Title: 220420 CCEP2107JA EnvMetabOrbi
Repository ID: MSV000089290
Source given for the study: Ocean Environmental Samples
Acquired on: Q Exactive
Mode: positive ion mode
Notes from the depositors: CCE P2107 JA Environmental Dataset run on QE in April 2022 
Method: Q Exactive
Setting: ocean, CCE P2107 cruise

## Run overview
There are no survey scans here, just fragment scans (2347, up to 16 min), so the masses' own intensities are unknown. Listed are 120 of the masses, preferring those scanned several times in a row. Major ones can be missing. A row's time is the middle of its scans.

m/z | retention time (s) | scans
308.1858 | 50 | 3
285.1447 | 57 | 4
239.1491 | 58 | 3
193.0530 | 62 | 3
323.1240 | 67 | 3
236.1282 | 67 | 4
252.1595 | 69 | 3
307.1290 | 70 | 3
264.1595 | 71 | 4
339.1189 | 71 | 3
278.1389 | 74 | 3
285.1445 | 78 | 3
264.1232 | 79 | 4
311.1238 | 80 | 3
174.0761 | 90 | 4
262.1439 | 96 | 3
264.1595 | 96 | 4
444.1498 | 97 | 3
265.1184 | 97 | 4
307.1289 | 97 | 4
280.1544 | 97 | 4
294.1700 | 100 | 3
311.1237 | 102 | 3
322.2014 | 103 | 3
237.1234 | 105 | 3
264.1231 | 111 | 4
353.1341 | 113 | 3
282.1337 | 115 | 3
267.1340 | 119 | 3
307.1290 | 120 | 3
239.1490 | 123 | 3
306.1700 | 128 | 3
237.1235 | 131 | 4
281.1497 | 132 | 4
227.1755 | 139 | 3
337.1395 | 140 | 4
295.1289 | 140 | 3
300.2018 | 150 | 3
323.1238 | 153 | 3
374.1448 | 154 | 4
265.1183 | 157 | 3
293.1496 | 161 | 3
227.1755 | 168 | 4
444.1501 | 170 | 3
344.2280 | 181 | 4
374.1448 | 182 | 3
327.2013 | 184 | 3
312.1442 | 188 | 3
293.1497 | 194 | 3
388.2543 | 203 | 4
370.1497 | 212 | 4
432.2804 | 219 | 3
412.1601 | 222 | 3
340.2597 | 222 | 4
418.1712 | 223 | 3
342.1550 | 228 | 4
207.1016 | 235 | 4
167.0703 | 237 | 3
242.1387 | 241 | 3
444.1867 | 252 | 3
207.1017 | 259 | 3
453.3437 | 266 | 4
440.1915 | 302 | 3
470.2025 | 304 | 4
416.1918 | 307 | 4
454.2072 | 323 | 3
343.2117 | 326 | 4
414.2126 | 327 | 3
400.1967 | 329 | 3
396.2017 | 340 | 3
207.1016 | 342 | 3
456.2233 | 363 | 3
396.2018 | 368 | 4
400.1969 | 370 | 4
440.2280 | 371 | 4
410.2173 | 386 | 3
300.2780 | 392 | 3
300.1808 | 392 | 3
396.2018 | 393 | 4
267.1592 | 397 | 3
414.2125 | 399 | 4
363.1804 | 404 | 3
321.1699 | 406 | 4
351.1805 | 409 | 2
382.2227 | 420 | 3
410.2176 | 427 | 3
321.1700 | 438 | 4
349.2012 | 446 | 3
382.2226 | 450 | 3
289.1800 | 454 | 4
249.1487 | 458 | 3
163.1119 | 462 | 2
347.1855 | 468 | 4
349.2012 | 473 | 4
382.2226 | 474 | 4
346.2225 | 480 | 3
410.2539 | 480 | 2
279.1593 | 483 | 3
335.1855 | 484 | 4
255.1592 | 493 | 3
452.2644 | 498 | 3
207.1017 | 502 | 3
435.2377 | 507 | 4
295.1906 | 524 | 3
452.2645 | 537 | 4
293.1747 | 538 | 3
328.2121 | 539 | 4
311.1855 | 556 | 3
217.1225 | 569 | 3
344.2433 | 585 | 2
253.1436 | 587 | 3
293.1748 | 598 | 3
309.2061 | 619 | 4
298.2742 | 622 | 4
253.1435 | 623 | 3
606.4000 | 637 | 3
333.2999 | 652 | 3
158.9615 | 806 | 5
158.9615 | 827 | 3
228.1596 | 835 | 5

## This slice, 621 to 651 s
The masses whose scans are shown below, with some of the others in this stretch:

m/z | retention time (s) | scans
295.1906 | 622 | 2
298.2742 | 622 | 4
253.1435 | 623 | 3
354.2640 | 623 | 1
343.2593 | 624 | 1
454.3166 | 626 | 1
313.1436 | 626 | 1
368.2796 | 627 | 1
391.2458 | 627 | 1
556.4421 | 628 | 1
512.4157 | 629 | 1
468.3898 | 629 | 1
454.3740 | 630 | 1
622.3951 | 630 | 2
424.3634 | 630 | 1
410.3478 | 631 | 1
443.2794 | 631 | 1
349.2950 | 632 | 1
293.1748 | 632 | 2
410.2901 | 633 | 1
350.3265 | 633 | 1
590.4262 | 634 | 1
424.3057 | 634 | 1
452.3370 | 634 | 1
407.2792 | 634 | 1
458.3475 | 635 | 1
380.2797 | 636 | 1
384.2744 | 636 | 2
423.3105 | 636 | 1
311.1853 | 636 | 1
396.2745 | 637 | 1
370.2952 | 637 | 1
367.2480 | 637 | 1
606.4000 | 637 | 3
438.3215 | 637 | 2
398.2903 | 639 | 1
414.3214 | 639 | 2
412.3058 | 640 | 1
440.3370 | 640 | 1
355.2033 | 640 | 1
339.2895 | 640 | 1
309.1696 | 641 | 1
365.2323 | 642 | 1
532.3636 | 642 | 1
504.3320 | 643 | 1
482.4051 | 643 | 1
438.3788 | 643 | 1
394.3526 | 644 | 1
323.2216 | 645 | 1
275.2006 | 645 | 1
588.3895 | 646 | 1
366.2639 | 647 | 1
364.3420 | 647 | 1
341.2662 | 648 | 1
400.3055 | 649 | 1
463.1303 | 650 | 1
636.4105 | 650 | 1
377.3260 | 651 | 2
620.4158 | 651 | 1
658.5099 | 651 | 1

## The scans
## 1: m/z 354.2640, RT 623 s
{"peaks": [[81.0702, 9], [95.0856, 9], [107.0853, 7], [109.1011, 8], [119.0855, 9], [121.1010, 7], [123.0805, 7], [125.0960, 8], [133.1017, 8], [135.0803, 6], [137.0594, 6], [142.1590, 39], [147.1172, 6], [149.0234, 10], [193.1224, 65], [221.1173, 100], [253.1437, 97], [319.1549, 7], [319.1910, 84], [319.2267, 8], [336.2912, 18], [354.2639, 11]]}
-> Assigned ions: 253.1437 C14H21O4+, 193.1224 C12H17O2+, 149.0234 C8H5O3+. Composition C20H36NO4+; not identified further.

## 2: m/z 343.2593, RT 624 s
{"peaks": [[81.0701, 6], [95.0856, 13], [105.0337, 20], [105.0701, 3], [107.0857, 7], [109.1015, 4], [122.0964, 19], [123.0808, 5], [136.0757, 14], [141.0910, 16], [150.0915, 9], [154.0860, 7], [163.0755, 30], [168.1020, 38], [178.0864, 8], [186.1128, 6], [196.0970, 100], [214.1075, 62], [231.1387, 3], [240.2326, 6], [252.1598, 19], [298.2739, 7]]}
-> Likely formula C18H31NO4 ([M+NH4]+, ion C18H35N2O4+).

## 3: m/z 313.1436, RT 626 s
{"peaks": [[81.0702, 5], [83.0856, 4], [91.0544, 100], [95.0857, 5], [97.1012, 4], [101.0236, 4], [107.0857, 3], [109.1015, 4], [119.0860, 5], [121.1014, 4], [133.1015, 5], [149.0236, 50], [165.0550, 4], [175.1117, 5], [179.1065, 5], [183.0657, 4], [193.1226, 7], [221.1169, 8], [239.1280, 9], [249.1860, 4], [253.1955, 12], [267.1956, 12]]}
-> Tentatively Benzyl butyl phthalate, CCCCOC(=O)c1ccccc1C(=O)OCc1ccccc1 or a related isomer (C19H20O4, [M+H]+).

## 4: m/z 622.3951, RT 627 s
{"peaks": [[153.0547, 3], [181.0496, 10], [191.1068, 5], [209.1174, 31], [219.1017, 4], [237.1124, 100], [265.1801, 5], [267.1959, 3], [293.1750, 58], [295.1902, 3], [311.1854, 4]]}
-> Assigned product ions: 293.1750 C17H25O4+, 265.1801 C16H25O3+, 237.1124 C13H17O4+, 209.1174 C12H17O3+, 191.1068 C12H15O2+, 181.0496 C9H9O4+. Ion formula probably C34H56NO9+.

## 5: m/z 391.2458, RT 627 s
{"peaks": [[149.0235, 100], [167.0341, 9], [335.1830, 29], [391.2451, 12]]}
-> Peaks explained: 335.1830 C17H28NaO5+, 149.0235 C8H5O3+. Ion formula probably C21H36NaO5+.

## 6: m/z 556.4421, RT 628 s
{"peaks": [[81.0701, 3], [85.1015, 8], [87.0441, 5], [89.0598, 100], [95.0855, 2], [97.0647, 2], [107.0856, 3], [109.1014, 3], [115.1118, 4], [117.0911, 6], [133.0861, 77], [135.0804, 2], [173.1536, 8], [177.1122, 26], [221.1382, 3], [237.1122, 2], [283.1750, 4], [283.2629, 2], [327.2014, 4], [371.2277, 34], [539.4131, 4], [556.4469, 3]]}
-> [M+NH4]+ of C28H58O9; probably Octaethylene glycol monododecyl ether, CCCCCCCCCCCCOCCOCCOCCOCCOCCOCCOCCOCCO or a near isomer. Likely class: Organooxygen compounds.

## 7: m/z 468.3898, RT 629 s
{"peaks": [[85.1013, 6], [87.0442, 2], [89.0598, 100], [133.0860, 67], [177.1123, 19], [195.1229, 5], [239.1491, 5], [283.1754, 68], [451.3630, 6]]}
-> Likely formula C24H50O7 ([M+NH4]+, ion C24H54NO7+). Likely class: Organooxygen compounds.
Structure candidates for C24H50O7 [M+NH4]+, most likely first:
Hexaethylene glycol monododecyl ether, CCCCCCCCCCCCOCCOCCOCCOCCOCCOCCO, p=0.35
CCCCCCCCCCC(C)OCCOCCOCCOCCOCCOCCO (in silico), p=0.05
something else, p=0.60

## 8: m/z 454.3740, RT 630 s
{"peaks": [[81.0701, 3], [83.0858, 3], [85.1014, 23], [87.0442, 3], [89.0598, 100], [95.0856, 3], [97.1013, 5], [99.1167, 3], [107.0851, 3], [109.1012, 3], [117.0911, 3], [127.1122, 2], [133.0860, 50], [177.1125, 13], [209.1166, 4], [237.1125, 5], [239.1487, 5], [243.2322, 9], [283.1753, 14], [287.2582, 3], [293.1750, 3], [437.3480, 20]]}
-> Tentatively CCCCCCCCCCCOCCOCCOCCOCCOCCOCCO or a related isomer (C23H48O7, [M+NH4]+). Likely class: Organooxygen compounds.

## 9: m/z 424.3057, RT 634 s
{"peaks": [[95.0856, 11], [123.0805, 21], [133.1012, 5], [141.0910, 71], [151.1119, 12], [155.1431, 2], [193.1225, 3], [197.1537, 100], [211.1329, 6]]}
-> Composition C24H42NO5+; not identified further.

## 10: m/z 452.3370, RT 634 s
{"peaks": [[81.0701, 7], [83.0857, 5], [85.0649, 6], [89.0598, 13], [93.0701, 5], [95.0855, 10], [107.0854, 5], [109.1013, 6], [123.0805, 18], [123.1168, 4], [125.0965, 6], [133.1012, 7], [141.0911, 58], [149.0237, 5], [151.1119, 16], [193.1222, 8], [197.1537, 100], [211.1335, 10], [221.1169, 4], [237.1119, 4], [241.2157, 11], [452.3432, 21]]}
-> Ion formula probably C26H46NO5+.

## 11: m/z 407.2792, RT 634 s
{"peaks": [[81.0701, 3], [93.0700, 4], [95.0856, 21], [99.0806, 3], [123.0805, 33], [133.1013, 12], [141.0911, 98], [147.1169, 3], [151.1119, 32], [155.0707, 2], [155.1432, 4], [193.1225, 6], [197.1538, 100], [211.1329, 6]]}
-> Fragment formulas: 197.1538 C12H21O2+, 151.1119 C10H15O+, 141.0911 C8H13O2+, 133.1013 C10H13+, 123.0805 C8H11O+, 95.0856 C7H11+. Composition C24H39O5+; not identified further.

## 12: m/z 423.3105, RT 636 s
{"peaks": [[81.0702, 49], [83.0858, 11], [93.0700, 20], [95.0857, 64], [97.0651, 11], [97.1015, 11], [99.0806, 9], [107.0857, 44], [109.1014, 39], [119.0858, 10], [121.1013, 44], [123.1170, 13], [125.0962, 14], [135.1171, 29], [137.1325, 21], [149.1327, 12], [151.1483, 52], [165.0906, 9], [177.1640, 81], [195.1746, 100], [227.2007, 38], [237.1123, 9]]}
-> Composition C25H43O5+; not identified further.

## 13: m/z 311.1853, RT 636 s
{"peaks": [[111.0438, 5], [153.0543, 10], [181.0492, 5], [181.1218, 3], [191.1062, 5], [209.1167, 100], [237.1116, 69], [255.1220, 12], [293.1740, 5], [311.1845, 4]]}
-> Ion formula probably C17H27O5+.

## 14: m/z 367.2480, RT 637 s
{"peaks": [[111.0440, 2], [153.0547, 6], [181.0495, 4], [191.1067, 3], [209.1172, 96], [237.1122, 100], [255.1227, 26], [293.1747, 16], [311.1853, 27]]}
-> Ion formula probably C21H35O5+.

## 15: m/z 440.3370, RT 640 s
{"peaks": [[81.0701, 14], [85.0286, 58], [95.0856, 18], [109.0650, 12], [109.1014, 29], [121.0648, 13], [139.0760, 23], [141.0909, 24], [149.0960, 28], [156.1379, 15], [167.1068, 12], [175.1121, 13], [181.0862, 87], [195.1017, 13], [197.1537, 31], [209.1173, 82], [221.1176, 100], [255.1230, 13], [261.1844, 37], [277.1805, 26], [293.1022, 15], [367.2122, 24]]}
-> Ion formula probably C25H46NO5+. This ion alone may not settle the call.

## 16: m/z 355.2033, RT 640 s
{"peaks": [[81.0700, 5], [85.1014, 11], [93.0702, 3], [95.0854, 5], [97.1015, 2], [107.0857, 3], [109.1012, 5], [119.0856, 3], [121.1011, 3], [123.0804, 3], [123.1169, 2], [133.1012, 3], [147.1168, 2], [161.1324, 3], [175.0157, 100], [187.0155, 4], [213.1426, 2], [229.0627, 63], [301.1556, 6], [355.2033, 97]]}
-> Fragment formulas: 229.0627 C10H14O4P+, 175.0157 C6H8O4P+, 85.1014 C6H13+. Likely formula C19H31O4P ([M+H]+, ion C19H32O4P+). Likely class: Organic phosphoric acids and derivatives.

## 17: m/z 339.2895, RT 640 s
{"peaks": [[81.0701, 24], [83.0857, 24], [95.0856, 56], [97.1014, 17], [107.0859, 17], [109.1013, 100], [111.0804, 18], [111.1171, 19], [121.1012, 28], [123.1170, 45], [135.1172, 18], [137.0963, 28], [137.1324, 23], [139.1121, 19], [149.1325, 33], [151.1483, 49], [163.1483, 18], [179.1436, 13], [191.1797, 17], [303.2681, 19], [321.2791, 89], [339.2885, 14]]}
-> Assigned ions: 321.2791 C21H37O2+, 151.1483 C11H19+, 109.1013 C8H13+, 95.0856 C7H11+. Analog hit: FA 18:2 | [M+H]+ | delta +58.0419 | +C3H6O. That gives C21H38O3 ([M+H]+). Treat the relationship as a lead only.

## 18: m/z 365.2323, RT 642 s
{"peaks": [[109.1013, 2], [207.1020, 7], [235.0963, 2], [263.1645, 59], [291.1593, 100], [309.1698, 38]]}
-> Peaks explained: 309.1698 C17H25O5+, 291.1593 C17H23O4+, 263.1645 C16H23O3+, 207.1020 C12H15O3+. Ion formula probably C21H33O5+.

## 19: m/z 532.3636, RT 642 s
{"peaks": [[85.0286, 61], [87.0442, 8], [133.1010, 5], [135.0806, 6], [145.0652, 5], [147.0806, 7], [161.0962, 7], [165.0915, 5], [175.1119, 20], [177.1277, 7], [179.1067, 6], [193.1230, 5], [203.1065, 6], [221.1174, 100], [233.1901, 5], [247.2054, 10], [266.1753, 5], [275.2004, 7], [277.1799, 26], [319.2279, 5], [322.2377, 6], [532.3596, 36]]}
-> Ion formula probably C31H50NO6+.

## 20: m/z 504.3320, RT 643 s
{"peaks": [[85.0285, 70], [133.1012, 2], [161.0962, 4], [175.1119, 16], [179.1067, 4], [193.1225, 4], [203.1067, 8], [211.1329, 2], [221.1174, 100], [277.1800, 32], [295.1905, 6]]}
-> Composition C29H46NO6+; not identified further.

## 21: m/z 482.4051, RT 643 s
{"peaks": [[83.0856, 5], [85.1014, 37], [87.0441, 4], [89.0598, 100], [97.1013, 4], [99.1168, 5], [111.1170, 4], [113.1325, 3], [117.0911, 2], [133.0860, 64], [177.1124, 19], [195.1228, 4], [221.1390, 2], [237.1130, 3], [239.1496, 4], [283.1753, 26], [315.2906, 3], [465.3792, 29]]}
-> Assigned product ions: 465.3792 C25H53O7+, 283.1753 C12H27O7+, 85.1014 C6H13+, 83.0856 C6H11+. Likely formula C25H52O7 ([M+NH4]+, ion C25H56NO7+). Likely class: Organooxygen compounds.

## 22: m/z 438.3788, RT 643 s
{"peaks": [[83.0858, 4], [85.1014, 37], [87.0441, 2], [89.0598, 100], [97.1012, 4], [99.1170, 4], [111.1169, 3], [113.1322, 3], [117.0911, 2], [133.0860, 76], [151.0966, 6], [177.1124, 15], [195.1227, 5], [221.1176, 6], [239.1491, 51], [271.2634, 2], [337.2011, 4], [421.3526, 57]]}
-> Likely formula C23H48O6 ([M+NH4]+, ion C23H52NO6+). Likely class: Organooxygen compounds.

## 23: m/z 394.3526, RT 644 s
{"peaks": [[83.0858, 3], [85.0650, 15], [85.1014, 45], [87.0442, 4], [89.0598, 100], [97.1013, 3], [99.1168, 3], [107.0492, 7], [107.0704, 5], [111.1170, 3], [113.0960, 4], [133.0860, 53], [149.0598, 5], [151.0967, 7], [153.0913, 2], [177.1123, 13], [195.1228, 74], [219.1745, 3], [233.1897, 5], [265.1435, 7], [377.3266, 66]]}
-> Likely formula C21H44O5 ([M+NH4]+, ion C21H48NO5+). Likely class: Organooxygen compounds.
Structure candidates for C21H44O5 [M+NH4]+, most likely first:
2-[2-[2-(2-tridecoxyethoxy)ethoxy]ethoxy]ethanol, CCCCCCCCCCCCCOCCOCCOCCOCCO, p=0.39
2-[2-[2-[2-(11-methyldodecoxy)ethoxy]ethoxy]ethoxy]ethanol, CC(C)CCCCCCCCCCOCCOCCOCCOCCO, p=0.11
CCCCCCCCCC(C)CCOCCOCCOCCOCCO (in silico), p=0.03
something else, p=0.47

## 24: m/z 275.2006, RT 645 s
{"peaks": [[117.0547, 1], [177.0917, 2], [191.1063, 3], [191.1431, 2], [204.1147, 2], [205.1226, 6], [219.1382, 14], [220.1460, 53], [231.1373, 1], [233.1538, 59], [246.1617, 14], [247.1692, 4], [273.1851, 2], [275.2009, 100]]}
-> Ion formula probably C18H27O2+.

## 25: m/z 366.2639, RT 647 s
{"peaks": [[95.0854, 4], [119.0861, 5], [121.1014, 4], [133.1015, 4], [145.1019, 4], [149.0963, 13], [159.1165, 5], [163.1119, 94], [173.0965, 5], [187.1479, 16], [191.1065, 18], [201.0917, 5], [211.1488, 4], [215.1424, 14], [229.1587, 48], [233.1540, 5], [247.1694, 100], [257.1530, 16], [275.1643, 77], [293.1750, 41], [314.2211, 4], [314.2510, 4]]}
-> Fragments: 293.1750 C17H25O4+, 247.1694 C16H23O2+, 191.1065 C12H15O2+, 163.1119 C11H15O+. Ion formula probably C21H36NO4+.

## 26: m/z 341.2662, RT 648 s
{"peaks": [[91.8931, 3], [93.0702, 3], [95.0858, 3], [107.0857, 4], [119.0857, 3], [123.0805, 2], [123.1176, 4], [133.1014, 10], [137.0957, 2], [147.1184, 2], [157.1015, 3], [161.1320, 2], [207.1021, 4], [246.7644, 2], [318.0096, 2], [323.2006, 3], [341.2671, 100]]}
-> Small ions: 133.1014 C10H13+, 119.0857 C9H11+, 107.0857 C8H11+, 95.0858 C7H11+, 93.0702 C7H9+.

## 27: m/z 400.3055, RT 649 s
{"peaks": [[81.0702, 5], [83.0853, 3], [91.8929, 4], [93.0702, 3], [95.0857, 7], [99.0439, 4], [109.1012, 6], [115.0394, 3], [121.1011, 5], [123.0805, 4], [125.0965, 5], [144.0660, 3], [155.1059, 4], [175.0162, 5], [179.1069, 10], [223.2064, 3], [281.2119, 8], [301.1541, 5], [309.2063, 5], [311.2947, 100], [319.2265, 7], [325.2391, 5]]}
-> Ion formula probably C22H42NO5+. A better scan would help confirm this.

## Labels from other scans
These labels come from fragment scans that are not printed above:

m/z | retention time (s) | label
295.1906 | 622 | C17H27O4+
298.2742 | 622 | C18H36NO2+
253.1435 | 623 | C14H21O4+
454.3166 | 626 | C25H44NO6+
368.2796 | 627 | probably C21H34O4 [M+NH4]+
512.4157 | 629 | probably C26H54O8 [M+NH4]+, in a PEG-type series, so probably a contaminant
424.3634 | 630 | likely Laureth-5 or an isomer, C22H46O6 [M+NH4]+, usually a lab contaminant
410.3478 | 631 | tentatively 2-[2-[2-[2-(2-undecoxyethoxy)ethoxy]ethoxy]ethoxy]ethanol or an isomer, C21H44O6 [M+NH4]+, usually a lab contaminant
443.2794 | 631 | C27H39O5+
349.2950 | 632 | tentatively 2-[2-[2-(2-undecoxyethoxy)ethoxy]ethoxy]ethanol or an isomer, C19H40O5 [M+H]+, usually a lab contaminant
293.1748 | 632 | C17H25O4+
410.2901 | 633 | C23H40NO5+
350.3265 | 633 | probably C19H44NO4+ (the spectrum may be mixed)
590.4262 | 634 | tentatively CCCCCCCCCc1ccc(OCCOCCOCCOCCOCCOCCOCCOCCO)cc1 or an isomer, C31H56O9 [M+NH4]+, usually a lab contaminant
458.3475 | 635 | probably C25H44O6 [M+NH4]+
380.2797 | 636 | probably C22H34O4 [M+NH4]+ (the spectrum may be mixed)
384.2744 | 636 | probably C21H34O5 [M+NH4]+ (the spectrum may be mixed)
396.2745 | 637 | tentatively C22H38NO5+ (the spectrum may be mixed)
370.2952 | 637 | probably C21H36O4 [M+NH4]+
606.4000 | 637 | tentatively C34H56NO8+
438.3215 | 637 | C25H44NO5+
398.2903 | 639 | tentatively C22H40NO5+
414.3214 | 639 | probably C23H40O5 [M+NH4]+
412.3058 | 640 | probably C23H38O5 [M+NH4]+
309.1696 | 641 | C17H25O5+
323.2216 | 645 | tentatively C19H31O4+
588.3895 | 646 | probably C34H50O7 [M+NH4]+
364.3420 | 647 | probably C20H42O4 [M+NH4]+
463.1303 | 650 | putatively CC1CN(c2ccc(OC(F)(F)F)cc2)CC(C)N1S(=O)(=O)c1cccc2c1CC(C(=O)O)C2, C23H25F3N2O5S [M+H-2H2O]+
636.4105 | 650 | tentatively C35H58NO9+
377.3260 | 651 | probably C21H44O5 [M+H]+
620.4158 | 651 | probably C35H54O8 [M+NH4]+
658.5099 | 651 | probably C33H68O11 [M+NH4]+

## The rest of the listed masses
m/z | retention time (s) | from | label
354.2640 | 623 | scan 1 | probably C20H36NO4+
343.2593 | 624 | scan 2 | probably C18H31NO4 [M+NH4]+
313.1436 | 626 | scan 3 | tentatively Benzyl butyl phthalate or an isomer, C19H20O4 [M+H]+, usually a lab contaminant
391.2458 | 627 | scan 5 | tentatively C21H36NaO5+
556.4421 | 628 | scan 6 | likely Octaethylene glycol monododecyl ether or an isomer, C28H58O9 [M+NH4]+, usually a lab contaminant
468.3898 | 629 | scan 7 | probably C24H50O7 [M+NH4]+, in a PEG-type series, so probably a contaminant
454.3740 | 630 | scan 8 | tentatively CCCCCCCCCCCOCCOCCOCCOCCOCCOCCO or an isomer, C23H48O7 [M+NH4]+, usually a lab contaminant
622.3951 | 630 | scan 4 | tentatively C34H56NO9+
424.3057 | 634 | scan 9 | C24H42NO5+
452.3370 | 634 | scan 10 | tentatively C26H46NO5+
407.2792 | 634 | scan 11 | C24H39O5+
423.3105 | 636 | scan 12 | C25H43O5+
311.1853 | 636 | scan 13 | tentatively C17H27O5+
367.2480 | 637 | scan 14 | tentatively C21H35O5+
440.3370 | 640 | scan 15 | tentatively C25H46NO5+
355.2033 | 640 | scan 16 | probably C19H31O4P [M+H]+
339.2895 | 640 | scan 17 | probably C21H38O3 [M+H]+
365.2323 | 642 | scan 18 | tentatively C21H33O5+
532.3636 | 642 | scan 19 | tentatively C31H50NO6+
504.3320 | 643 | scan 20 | C29H46NO6+
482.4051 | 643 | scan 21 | probably C25H52O7 [M+NH4]+
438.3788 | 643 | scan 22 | probably C23H48O6 [M+NH4]+
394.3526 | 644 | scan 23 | probably C21H44O5 [M+NH4]+
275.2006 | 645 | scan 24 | tentatively C18H27O2+
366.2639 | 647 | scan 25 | tentatively C21H36NO4+
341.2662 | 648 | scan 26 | unknown
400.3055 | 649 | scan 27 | tentatively C22H42NO5+, in a PEG-type series, so probably a contaminant